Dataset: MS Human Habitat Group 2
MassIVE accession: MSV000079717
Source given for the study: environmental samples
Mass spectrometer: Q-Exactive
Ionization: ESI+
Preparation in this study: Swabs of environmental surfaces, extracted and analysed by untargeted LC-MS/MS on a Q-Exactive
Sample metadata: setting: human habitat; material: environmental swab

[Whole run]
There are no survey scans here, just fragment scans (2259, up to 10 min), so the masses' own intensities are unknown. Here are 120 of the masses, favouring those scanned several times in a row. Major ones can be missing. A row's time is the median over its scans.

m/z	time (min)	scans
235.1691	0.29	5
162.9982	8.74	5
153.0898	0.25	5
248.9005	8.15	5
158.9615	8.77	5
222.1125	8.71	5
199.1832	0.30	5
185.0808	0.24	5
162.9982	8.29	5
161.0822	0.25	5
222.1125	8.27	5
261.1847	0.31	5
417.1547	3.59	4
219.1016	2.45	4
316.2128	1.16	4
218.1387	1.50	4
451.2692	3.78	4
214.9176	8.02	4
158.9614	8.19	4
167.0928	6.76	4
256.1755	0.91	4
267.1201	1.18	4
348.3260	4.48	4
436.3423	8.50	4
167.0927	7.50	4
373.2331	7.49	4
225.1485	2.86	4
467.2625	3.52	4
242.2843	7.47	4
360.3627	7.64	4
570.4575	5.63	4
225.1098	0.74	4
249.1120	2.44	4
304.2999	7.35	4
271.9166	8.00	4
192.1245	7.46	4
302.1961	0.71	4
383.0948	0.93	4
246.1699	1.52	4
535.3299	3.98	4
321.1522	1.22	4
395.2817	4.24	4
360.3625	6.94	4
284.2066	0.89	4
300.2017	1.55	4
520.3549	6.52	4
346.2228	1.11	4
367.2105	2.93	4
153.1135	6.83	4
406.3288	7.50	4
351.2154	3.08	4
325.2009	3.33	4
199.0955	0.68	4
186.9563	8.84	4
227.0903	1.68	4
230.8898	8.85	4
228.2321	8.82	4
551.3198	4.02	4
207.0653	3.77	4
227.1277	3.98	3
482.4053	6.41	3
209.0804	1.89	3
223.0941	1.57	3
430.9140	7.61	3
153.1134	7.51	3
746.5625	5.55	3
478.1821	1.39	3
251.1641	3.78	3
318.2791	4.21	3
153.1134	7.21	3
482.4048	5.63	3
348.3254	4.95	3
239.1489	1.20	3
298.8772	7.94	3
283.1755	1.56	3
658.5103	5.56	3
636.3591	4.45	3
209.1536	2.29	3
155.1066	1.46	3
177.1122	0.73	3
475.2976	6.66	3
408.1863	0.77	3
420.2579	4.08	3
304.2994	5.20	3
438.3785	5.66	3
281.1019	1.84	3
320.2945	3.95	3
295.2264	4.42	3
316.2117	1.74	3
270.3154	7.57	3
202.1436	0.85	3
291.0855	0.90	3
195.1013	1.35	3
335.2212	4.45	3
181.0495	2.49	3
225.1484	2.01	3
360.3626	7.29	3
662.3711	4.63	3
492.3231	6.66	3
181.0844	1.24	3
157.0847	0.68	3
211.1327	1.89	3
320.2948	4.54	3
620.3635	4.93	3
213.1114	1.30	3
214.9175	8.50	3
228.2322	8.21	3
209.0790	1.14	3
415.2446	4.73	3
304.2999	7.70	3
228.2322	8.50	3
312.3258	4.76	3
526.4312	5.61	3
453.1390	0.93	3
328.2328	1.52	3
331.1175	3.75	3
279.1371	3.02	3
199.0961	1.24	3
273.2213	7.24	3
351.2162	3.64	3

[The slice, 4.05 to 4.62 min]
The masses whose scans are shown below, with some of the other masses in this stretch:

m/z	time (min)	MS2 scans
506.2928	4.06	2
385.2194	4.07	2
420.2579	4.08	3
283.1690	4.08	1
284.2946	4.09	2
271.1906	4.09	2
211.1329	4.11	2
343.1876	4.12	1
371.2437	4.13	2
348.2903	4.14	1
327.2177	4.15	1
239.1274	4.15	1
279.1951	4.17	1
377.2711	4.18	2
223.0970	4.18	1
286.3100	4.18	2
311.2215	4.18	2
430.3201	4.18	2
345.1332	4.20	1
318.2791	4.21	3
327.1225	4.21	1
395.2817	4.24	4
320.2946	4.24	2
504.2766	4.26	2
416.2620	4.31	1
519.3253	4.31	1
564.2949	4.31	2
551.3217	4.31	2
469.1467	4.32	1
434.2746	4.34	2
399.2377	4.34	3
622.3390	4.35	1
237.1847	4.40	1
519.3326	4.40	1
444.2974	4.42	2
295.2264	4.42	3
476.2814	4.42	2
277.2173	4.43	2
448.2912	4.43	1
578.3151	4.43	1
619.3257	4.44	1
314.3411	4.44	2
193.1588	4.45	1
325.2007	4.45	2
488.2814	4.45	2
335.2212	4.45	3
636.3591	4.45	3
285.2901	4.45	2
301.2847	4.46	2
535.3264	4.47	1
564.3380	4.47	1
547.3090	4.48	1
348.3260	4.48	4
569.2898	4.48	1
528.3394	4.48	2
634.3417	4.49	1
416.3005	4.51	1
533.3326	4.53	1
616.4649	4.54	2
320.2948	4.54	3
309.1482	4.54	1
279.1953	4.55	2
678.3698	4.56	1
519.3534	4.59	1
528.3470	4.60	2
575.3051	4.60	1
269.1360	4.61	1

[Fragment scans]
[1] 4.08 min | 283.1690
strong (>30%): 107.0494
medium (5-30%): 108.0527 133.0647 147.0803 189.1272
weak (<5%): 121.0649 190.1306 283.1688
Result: Ion formula C19H23O2+; adduct and structure open. Confidence 1.00.
Chance of each structure for C19H24O3 [M+H-H2O]+: Centrolobol, Oc1ccc(CCCCC(O)CCc2ccc(O)cc2)cc1, p=0.10; not listed, p=0.90
Assigned peaks: 283.1688: C19H23O2+ precursor; 189.1272: C13H17O+ (loss of C6H6O); 147.0803: C10H11O+; 133.0647: C9H9O+; 107.0494: C7H7O+

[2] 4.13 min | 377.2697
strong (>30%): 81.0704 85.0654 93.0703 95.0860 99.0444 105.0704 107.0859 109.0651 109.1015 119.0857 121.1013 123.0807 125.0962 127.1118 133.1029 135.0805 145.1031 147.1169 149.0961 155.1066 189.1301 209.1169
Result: Level 4: C23H37O4+.
Assigned peaks: 209.1169: C12H17O3+; 155.1066: C9H15O2+; 149.0961: C10H13O+; 147.1169: C11H15+; 135.0805: C9H11O+; 127.1118: C8H15O+; 125.0962: C8H13O+; 123.0807: C8H11O+; 121.1013: C9H13+; 119.0857: C9H11+; 109.1015: C8H13+; 109.0651: C7H9O+; 107.0859: C8H11+; 105.0704: C8H9+; 99.0444: C5H7O2+; 95.0860: C7H11+; 93.0703: C7H9+; 85.0654: C5H9O+; 81.0704: C6H9+

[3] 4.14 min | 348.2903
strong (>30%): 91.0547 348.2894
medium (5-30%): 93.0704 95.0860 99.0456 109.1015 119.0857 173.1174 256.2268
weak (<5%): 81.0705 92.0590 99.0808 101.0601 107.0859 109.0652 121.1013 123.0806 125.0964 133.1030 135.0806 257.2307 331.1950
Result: Likely formula C22H38NO2 ([M]+, ion C22H38NO2+). Confidence 0.92.
Chance of each structure for C22H38NO2 [M]+: C[N+](C)(CCCCCCCCCCCCC(=O)O)Cc1ccccc1 (in silico), p=0.19; not listed, p=0.81
Assigned peaks: 348.2894: C22H38NO2+ precursor; 256.2268: C15H30NO2+ (loss of C7H8); 135.0806: C9H11O+; 125.0964: C8H13O+; 123.0806: C8H11O+; 121.1013: C9H13+; 119.0857: C9H11+; 109.1015: C8H13+; 109.0652: C7H9O+; 107.0859: C8H11+; 101.0601: C5H9O2+; 99.0808: C6H11O+; 95.0860: C7H11+; 93.0704: C7H9+; 91.0547: C7H7+; 81.0705: C6H9+

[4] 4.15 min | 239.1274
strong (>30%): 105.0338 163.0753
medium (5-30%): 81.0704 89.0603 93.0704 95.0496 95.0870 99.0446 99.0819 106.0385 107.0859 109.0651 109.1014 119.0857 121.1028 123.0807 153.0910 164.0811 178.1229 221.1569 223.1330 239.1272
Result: Likely formula C13H18O4 ([M+H]+, ion C13H19O4+). Confidence 0.97. Likely class: Benzene and substituted derivatives.
Assigned peaks: 239.1272: C13H19O4+ precursor; 163.0753: C10H11O2+ (loss of C3H8O2); 153.0910: C9H13O2+ (loss of C4H6O2); 123.0807: C8H11O+; 119.0857: C9H11+; 109.1014: C8H13+; 109.0651: C7H9O+; 107.0859: C8H11+; 105.0338: C7H5O+; 99.0446: C5H7O2+; 95.0496: C6H7O+; 93.0704: C7H9+; 89.0603: C4H9O2+; 81.0704: C6H9+

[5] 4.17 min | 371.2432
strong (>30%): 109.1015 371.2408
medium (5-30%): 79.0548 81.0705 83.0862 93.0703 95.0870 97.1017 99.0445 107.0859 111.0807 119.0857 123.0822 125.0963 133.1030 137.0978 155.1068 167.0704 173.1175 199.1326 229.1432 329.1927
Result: Formula only (level 4): ion C20H35O6+; adduct uncertain.
Assigned peaks: 371.2408: C20H35O6+ precursor; 229.1432: C12H21O4+; 199.1326: C11H19O3+; 173.1175: C9H17O3+; 167.0704: C9H11O3+; 155.1068: C9H15O2+; 125.0963: C8H13O+; 119.0857: C9H11+; 111.0807: C7H11O+; 109.1015: C8H13+; 107.0859: C8H11+; 99.0445: C5H7O2+; 97.1017: C7H13+; 93.0703: C7H9+; 83.0862: C6H11+; 81.0705: C6H9+; 79.0548: C6H7+

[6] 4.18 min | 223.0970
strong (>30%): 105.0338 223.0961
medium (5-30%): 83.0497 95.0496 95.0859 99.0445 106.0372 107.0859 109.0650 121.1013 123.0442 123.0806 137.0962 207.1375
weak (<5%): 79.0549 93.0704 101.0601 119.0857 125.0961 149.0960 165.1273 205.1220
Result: Ion formula C12H15O4+; adduct and structure open. Confidence 1.00. Likely class: Benzene and substituted derivatives.
Chance of each structure: [3-(hydroxymethyl)oxetan-3-yl]methyl benzoate, O=C(OCC1(CO)COC1)c1ccccc1 as [M+H]+, p=0.15; [3-hydroxy-2,2-bis(hydroxymethyl)propyl] benzoate, O=C(OCC(CO)(CO)CO)c1ccccc1 as [M+H-H2O]+, p=0.07; not listed, p=0.78
Assigned peaks: 223.0961: C12H15O4+ precursor; 149.0960: C10H13O+ (loss of C2H2O3); 137.0962: C9H13O+ (loss of C3H2O3); 125.0961: C8H13O+ (loss of C4H2O3); 123.0806: C8H11O+; 123.0442: C7H7O2+; 121.1013: C9H13+; 119.0857: C9H11+; 109.0650: C7H9O+; 107.0859: C8H11+; 105.0338: C7H5O+; 101.0601: C5H9O2+; 99.0445: C5H7O2+; 95.0859: C7H11+; 95.0496: C6H7O+; 93.0704: C7H9+; 83.0497: C5H7O+; 79.0549: C6H7+

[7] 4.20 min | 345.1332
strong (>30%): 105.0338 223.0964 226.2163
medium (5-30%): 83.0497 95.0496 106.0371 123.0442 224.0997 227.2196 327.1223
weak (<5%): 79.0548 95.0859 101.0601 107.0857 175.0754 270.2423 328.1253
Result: [M+H]+ of C19H20O6; a weak lead is O=C(OCC(CO)(CO)COC(=O)c1ccccc1)c1ccccc1 or something close to it. Confidence 0.50.
Chance of each structure for C19H20O6 [M+H]+: O=C(OCC(CO)(CO)COC(=O)c1ccccc1)c1ccccc1, p=0.29; not listed, p=0.71
Assigned peaks: 327.1223: C19H19O5+ (loss of H2O); 223.0964: C12H15O4+; 123.0442: C7H7O2+; 105.0338: C7H5O+; 95.0496: C6H7O+; 83.0497: C5H7O+

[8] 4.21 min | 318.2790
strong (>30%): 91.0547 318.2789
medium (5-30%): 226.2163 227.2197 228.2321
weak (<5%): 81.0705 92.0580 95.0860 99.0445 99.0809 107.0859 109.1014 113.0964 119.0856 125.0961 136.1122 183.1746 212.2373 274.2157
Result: Likely formula C21H36NO ([M]+, ion C21H36NO+). Confidence 0.92.
Chance of each structure for C21H36NO [M]+: CC(=O)CCCCCCCCCC[N+](C)(C)Cc1ccccc1 (in silico), p=0.20; benzyl-dodecanoyl-dimethylazanium, CCCCCCCCCCCC(=O)[N+](C)(C)Cc1ccccc1, p=0.03; not listed, p=0.77
Assigned peaks: 318.2789: C21H36NO+ precursor; 228.2321: C14H30NO+ (loss of C7H6); 226.2163: C14H28NO+ (loss of C7H8); 212.2373: C14H30N+; 91.0547: C7H7+

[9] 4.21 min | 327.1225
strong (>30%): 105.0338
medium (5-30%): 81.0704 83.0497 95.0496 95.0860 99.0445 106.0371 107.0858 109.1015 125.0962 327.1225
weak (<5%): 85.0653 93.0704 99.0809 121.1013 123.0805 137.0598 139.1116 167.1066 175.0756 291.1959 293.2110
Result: Appears at about the same time as scan 7, and the two masses fit one molecule, C19H20O6, as [M+H]+ there and [M+H-H2O]+ here. The ion is then C19H19O5+.
Assigned peaks: 327.1225: C19H19O5+ precursor; 137.0598: C8H9O2+; 125.0962: C8H13O+; 121.1013: C9H13+; 109.1015: C8H13+; 107.0858: C8H11+; 105.0338: C7H5O+; 99.0809: C6H11O+; 99.0445: C5H7O2+; 95.0860: C7H11+; 95.0496: C6H7O+; 93.0704: C7H9+; 83.0497: C5H7O+; 81.0704: C6H9+

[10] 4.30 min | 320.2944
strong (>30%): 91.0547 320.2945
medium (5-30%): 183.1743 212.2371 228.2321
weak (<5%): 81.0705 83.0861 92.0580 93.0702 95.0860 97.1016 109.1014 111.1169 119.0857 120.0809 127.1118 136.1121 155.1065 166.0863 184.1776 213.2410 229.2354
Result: Ion formula C21H38NO+; adduct and structure open. Confidence 1.00.
Assigned peaks: 320.2945: C21H38NO+ precursor; 228.2321: C14H30NO+ (loss of C7H8); 212.2371: C14H30N+; 183.1743: C12H23O+; 136.1121: C9H14N+; 127.1118: C8H15O+; 120.0809: C8H10N+; 109.1014: C8H13+; 97.1016: C7H13+; 95.0860: C7H11+; 91.0547: C7H7+; 83.0861: C6H11+

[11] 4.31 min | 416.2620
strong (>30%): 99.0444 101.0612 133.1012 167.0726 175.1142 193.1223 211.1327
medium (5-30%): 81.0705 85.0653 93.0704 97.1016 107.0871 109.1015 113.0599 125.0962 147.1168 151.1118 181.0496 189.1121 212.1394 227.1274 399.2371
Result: Ion formula C21H38NO7+; adduct and structure open. Confidence 0.98.
Assigned peaks: 399.2371: C21H35O7+ (loss of NH3); 227.1274: C12H19O4+; 211.1327: C12H19O3+; 193.1223: C12H17O2+; 189.1121: C9H17O4+; 181.0496: C9H9O4+; 167.0726: C12H9N+•; 151.1118: C10H15O+; 147.1168: C11H15+; 125.0962: C8H13O+; 113.0599: C6H9O2+; 109.1015: C8H13+; 99.0444: C5H7O2+; 97.1016: C7H13+; 93.0704: C7H9+; 85.0653: C5H9O+; 81.0705: C6H9+

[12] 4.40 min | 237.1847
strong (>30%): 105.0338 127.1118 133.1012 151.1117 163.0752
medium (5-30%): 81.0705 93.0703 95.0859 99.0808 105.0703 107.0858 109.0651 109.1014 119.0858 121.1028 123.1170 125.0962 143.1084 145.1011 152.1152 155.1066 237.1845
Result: Ion formula C15H25O2+; adduct and structure open. Confidence 1.00.
Assigned peaks: 237.1845: C15H25O2+ precursor; 155.1066: C9H15O2+ (loss of C6H10); 151.1117: C10H15O+ (loss of C5H10O); 127.1118: C8H15O+; 125.0962: C8H13O+; 123.1170: C9H15+; 119.0858: C9H11+; 109.1014: C8H13+; 109.0651: C7H9O+; 107.0858: C8H11+; 105.0703: C8H9+; 105.0338: C7H5O+; 99.0808: C6H11O+; 95.0859: C7H11+; 93.0703: C7H9+; 81.0705: C6H9+

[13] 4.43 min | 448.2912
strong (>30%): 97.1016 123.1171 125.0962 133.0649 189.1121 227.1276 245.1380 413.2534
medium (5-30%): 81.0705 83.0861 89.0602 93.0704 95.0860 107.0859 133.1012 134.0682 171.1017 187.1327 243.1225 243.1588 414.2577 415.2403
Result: Best ion formula, uncertain: C22H42NO8+.
Assigned peaks: 413.2534: C22H37O7+ (loss of H2O + NH3); 245.1380: C12H21O5+; 243.1588: C13H23O4+; 243.1225: C12H19O5+; 227.1276: C12H19O4+; 189.1121: C9H17O4+; 187.1327: C10H19O3+; 171.1017: C9H15O3+; 133.0649: C9H9O+; 125.0962: C8H13O+; 123.1171: C9H15+; 107.0859: C8H11+; 97.1016: C7H13+; 95.0860: C7H11+; 93.0704: C7H9+; 89.0602: C4H9O2+; 83.0861: C6H11+; 81.0705: C6H9+

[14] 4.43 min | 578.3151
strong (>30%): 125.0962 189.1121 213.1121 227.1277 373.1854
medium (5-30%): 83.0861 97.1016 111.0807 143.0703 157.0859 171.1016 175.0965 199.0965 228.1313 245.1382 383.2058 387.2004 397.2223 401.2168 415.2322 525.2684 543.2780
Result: Best ion formula, uncertain: C27H48NO12+.
Assigned peaks: 543.2780: C27H43O11+ (loss of H2O + NH3); 525.2684: C27H41O10+ (loss of 2 H2O + NH3); 415.2322: C21H35O8+; 401.2168: C20H33O8+; 397.2223: C21H33O7+; 387.2004: C19H31O8+; 383.2058: C20H31O7+; 373.1854: C18H29O8+; 245.1382: C12H21O5+; 227.1277: C12H19O4+; 213.1121: C11H17O4+; 199.0965: C10H15O4+; 189.1121: C9H17O4+; 175.0965: C8H15O4+; 171.1016: C9H15O3+; 157.0859: C8H13O3+; 143.0703: C7H11O3+; 125.0962: C8H13O+; 111.0807: C7H11O+; 97.1016: C7H13+; 83.0861: C6H11+

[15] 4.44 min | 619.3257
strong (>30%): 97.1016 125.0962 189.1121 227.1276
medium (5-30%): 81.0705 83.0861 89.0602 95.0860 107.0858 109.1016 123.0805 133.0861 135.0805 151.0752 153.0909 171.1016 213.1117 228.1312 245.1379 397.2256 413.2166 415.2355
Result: Low-mass fragments fit 171.1016 C9H15O3+, 135.0805 C9H11O+, 125.0962 C8H13O+, 123.0805 C8H11O+, 109.1016 C8H13+, 107.0858 C8H11+, 97.1016 C7H13+, 95.0860 C7H11+, 89.0602 C4H9O2+, 83.0861 C6H11+, 81.0705 C6H9+. Commonly read as 89.0602 (polyethylene glycol unit), though other structures fit. No confident formula. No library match.

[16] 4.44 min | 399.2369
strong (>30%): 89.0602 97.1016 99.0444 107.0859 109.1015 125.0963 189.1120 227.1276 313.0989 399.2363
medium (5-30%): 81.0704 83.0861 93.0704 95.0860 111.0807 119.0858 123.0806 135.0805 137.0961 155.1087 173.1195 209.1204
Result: Likely formula C21H34O7 ([M+H]+, ion C21H35O7+). Confidence 0.70.
Assigned peaks: 399.2363: C21H35O7+ precursor; 227.1276: C12H19O4+; 189.1120: C9H17O4+; 137.0961: C9H13O+; 135.0805: C9H11O+; 125.0963: C8H13O+; 123.0806: C8H11O+; 119.0858: C9H11+; 111.0807: C7H11O+; 109.1015: C8H13+; 107.0859: C8H11+; 99.0444: C5H7O2+; 97.1016: C7H13+; 95.0860: C7H11+; 93.0704: C7H9+; 89.0602: C4H9O2+; 83.0861: C6H11+; 81.0704: C6H9+

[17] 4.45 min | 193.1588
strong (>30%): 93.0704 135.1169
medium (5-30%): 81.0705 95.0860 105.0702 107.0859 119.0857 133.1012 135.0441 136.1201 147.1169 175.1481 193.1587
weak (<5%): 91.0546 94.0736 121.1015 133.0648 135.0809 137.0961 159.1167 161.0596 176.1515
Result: Likely formula C13H20O ([M+H]+, ion C13H21O+). Confidence 0.79.
Chance of each structure for C13H20O [M+H]+: Ionone, CC(=O)C=CC1C(C)=CCCC1(C)C, p=0.10; 1-(3-methyl-6-prop-1-en-2-ylcyclohex-2-en-1-yl)propan-2-one, C=C(C)C1CCC(C)=CC1CC(C)=O, p=0.05; pseudoionone, CC(=O)C=CC=C(C)CCC=C(C)C, p=0.04; not listed, p=0.81
Assigned peaks: 193.1587: C13H21O+ precursor; 175.1481: C13H19+ (loss of H2O); 147.1169: C11H15+ (loss of C2H6O); 135.1169: C10H15+ (loss of C3H6O); 135.0809: C9H11O+ (loss of C4H10); 119.0857: C9H11+ (loss of C4H10O); 107.0859: C8H11+ (loss of C5H10O); 105.0702: C8H9+ (loss of C5H12O); 95.0860: C7H11+ (loss of C6H10O); 93.0704: C7H9+; 91.0546: C7H7+; 81.0705: C6H9+

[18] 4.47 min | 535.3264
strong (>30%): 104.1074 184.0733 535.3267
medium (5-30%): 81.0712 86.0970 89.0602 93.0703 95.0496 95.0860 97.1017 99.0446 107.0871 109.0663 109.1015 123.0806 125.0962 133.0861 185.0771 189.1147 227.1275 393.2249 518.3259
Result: Low-mass fragments fit 125.0962 C8H13O+, 123.0806 C8H11O+, 109.1015 C8H13+, 104.1074 C5H14NO+, 99.0446 C5H7O2+, 97.1017 C7H13+, 95.0860 C7H11+, 95.0496 C6H7O+, 93.0703 C7H9+, 89.0602 C4H9O2+, 86.0970 C5H12N+. Commonly read as 104.1074 (choline), 89.0602 (polyethylene glycol unit), though other structures fit. No confident formula. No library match.

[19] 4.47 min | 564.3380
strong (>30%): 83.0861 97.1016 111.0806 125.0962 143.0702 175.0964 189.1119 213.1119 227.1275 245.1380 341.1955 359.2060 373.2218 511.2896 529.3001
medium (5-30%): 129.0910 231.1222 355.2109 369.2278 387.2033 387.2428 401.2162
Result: Best ion formula, uncertain: C27H50NO11+.
Assigned peaks: 529.3001: C27H45O10+ (loss of H2O + NH3); 511.2896: C27H43O9+ (loss of 2 H2O + NH3); 401.2162: C20H33O8+; 387.2033: C19H31O8+; 373.2218: C19H33O7+; 369.2278: C20H33O6+; 359.2060: C18H31O7+; 355.2109: C19H31O6+; 341.1955: C18H29O6+; 245.1380: C12H21O5+; 231.1222: C11H19O5+; 227.1275: C12H19O4+; 213.1119: C11H17O4+; 189.1119: C9H17O4+; 175.0964: C8H15O4+; 143.0702: C7H11O3+; 129.0910: C7H13O2+; 125.0962: C8H13O+; 111.0806: C7H11O+; 97.1016: C7H13+; 83.0861: C6H11+

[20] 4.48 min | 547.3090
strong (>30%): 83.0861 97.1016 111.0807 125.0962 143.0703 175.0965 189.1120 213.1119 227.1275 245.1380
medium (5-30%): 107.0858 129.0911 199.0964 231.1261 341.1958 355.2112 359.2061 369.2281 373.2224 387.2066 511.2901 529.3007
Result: Best ion formula, uncertain: C27H47O11+.
Assigned peaks: 529.3007: C27H45O10+ (loss of H2O); 511.2901: C27H43O9+ (loss of 2 H2O); 373.2224: C19H33O7+; 369.2281: C20H33O6+; 359.2061: C18H31O7+; 355.2112: C19H31O6+; 341.1958: C18H29O6+; 245.1380: C12H21O5+; 227.1275: C12H19O4+; 213.1119: C11H17O4+; 199.0964: C10H15O4+; 189.1120: C9H17O4+; 175.0965: C8H15O4+; 143.0703: C7H11O3+; 129.0911: C7H13O2+; 125.0962: C8H13O+; 111.0807: C7H11O+; 107.0858: C8H11+; 97.1016: C7H13+; 83.0861: C6H11+

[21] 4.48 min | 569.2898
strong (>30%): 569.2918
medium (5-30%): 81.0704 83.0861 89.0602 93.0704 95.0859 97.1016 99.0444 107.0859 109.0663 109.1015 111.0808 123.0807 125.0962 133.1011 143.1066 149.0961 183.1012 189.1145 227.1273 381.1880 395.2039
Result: Low-mass fragments fit 149.0961 C10H13O+, 143.1066 C8H15O2+, 125.0962 C8H13O+, 123.0807 C8H11O+, 111.0808 C7H11O+, 109.1015 C8H13+, 107.0859 C8H11+, 99.0444 C5H7O2+, 97.1016 C7H13+, 95.0859 C7H11+, 93.0704 C7H9+, 89.0602 C4H9O2+, 83.0861 C6H11+, 81.0704 C6H9+. Commonly read as 89.0602 (polyethylene glycol unit), though other structures fit. No confident formula. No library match.

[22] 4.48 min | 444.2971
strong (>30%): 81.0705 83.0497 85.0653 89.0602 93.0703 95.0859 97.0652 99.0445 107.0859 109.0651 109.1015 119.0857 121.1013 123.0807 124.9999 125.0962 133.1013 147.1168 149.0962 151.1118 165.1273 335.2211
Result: Ion formula C23H42NO7+; adduct and structure open. Confidence 1.00.
Assigned peaks: 335.2211: C20H31O4+; 165.1273: C11H17O+; 151.1118: C10H15O+; 149.0962: C10H13O+; 147.1168: C11H15+; 125.0962: C8H13O+; 123.0807: C8H11O+; 121.1013: C9H13+; 119.0857: C9H11+; 109.1015: C8H13+; 109.0651: C7H9O+; 107.0859: C8H11+; 99.0445: C5H7O2+; 97.0652: C6H9O+; 95.0859: C7H11+; 93.0703: C7H9+; 89.0602: C4H9O2+; 85.0653: C5H9O+; 83.0497: C5H7O+; 81.0705: C6H9+

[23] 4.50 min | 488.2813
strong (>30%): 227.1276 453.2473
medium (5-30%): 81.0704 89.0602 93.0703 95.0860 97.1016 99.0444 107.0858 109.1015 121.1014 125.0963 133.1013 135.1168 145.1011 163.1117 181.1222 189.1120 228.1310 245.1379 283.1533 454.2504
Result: Low-mass fragments fit 163.1117 C11H15O+, 145.1011 C11H13+, 135.1168 C10H15+, 125.0963 C8H13O+, 121.1014 C9H13+, 109.1015 C8H13+, 107.0858 C8H11+, 99.0444 C5H7O2+, 97.1016 C7H13+, 95.0860 C7H11+, 93.0703 C7H9+, 89.0602 C4H9O2+, 81.0704 C6H9+. No confident formula. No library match.

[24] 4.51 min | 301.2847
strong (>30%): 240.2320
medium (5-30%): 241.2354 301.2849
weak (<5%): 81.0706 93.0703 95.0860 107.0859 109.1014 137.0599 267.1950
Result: Likely lauramidopropyl dimethylamine oxide, CCCCCCCCCCCC(=O)NCCC[N+](C)(C)[O-] or a close isomer (C17H36N2O2, [M+H]+). Confidence 0.74.
Assigned peaks: 301.2849: C17H37N2O2+ precursor; 240.2320: C15H30NO+ (loss of C2H7NO); 95.0860: C7H11+

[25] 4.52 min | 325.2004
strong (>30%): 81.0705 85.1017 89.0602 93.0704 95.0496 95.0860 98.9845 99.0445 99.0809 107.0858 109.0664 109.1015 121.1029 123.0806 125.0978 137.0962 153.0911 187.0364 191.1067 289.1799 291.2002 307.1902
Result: Ion formula C18H29O5+; adduct and structure open. Confidence 0.93.
Assigned peaks: 307.1902: C18H27O4+ (loss of H2O); 289.1799: C18H25O3+ (loss of 2 H2O); 191.1067: C12H15O2+; 153.0911: C9H13O2+; 137.0962: C9H13O+; 123.0806: C8H11O+; 109.1015: C8H13+; 107.0858: C8H11+; 99.0809: C6H11O+; 99.0445: C5H7O2+; 95.0860: C7H11+; 95.0496: C6H7O+; 93.0704: C7H9+; 85.1017: C6H13+; 81.0705: C6H9+

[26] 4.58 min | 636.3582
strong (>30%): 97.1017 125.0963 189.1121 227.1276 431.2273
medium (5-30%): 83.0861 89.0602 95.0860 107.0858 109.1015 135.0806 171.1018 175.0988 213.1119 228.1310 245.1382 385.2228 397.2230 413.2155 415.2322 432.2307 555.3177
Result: Likely formula C30H50O13 ([M+NH4]+, ion C30H54NO13+). Confidence 0.97.
Assigned peaks: 555.3177: C29H47O10+; 431.2273: C21H35O9+; 415.2322: C21H35O8+; 413.2155: C21H33O8+; 397.2230: C21H33O7+; 385.2228: C20H33O7+; 245.1382: C12H21O5+; 227.1276: C12H19O4+; 213.1119: C11H17O4+; 189.1121: C9H17O4+; 175.0988: C11H13NO+•; 171.1018: C9H15O3+; 135.0806: C9H11O+; 125.0963: C8H13O+; 109.1015: C8H13+; 107.0858: C8H11+; 97.1017: C7H13+; 95.0860: C7H11+; 89.0602: C4H9O2+; 83.0861: C6H11+

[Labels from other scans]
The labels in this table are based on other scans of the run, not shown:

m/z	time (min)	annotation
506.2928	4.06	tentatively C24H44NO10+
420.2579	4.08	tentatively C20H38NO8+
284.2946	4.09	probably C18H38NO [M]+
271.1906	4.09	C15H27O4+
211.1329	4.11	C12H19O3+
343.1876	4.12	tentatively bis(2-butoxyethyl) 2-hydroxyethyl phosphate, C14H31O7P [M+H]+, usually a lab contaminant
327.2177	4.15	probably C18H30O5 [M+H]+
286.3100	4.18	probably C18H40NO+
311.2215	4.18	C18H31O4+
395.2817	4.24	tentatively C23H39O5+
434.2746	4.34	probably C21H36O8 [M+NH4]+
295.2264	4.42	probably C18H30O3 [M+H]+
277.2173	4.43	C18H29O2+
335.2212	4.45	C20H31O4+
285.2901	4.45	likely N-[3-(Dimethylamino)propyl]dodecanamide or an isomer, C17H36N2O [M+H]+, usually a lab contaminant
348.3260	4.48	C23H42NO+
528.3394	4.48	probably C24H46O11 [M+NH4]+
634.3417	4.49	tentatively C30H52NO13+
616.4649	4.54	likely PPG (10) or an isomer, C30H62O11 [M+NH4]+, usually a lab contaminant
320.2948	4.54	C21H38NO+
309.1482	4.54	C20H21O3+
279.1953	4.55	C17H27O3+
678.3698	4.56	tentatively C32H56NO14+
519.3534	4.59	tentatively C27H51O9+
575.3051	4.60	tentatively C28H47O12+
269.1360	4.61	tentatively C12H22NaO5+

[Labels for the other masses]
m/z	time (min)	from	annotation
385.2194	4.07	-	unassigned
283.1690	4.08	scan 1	C19H23O2+
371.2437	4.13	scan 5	C20H35O6+
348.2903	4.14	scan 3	probably C22H38NO2 [M]+
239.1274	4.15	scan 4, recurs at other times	probably C13H18O4 [M+H]+ (perhaps background, or a peak's tail)
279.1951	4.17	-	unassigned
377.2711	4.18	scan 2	C23H37O4+
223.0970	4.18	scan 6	C12H15O4+
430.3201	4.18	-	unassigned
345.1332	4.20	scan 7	tentatively O=C(OCC(CO)(CO)COC(=O)c1ccccc1)c1ccccc1 or an isomer, C19H20O6 [M+H]+, usually a lab contaminant
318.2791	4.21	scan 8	probably C21H36NO [M]+
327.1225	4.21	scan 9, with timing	probably [M+H-H2O]+ of the molecule that gives 345.1332 (tentatively O=C(OCC(CO)(CO)COC(=O)c1ccccc1)c1ccccc1 or an isomer), usually a lab contaminant
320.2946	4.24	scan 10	C21H38NO+
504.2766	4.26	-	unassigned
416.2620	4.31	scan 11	C21H38NO7+
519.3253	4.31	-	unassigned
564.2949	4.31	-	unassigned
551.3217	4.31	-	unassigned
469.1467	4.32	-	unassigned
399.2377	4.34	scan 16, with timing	probably [M+H-H2O]+ of the molecule that gives 434.2746 (C21H36O8)
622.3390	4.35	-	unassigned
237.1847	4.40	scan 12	C15H25O2+
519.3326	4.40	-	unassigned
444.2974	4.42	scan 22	C23H42NO7+
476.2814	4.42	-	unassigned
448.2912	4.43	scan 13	tentatively C22H42NO8+
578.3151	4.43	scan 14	tentatively C27H48NO12+
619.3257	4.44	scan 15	unassigned
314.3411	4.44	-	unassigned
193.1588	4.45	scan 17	probably C13H20O [M+H]+
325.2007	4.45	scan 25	C18H29O5+
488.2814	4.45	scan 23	unassigned
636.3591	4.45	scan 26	probably C30H50O13 [M+NH4]+
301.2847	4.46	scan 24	likely lauramidopropyl dimethylamine oxide or an isomer, C17H36N2O2 [M+H]+, usually a lab contaminant
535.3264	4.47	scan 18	unassigned
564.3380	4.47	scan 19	tentatively C27H50NO11+
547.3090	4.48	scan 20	tentatively C27H47O11+
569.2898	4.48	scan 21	unassigned
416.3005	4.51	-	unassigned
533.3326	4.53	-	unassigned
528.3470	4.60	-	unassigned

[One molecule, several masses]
- At 4.20 min, 2 masses probably come from one molecule, tentatively O=C(OCC(CO)(CO)COC(=O)c1ccccc1)c1ccccc1 or an isomer (C19H20O6), usually a lab contaminant: 345.1332 [M+H]+ and 327.1225 [M+H-H2O]+.
- At 4.34 min, 2 masses probably come from one molecule, C21H36O8: 434.2746 [M+NH4]+ and 399.2377 [M+H-H2O]+.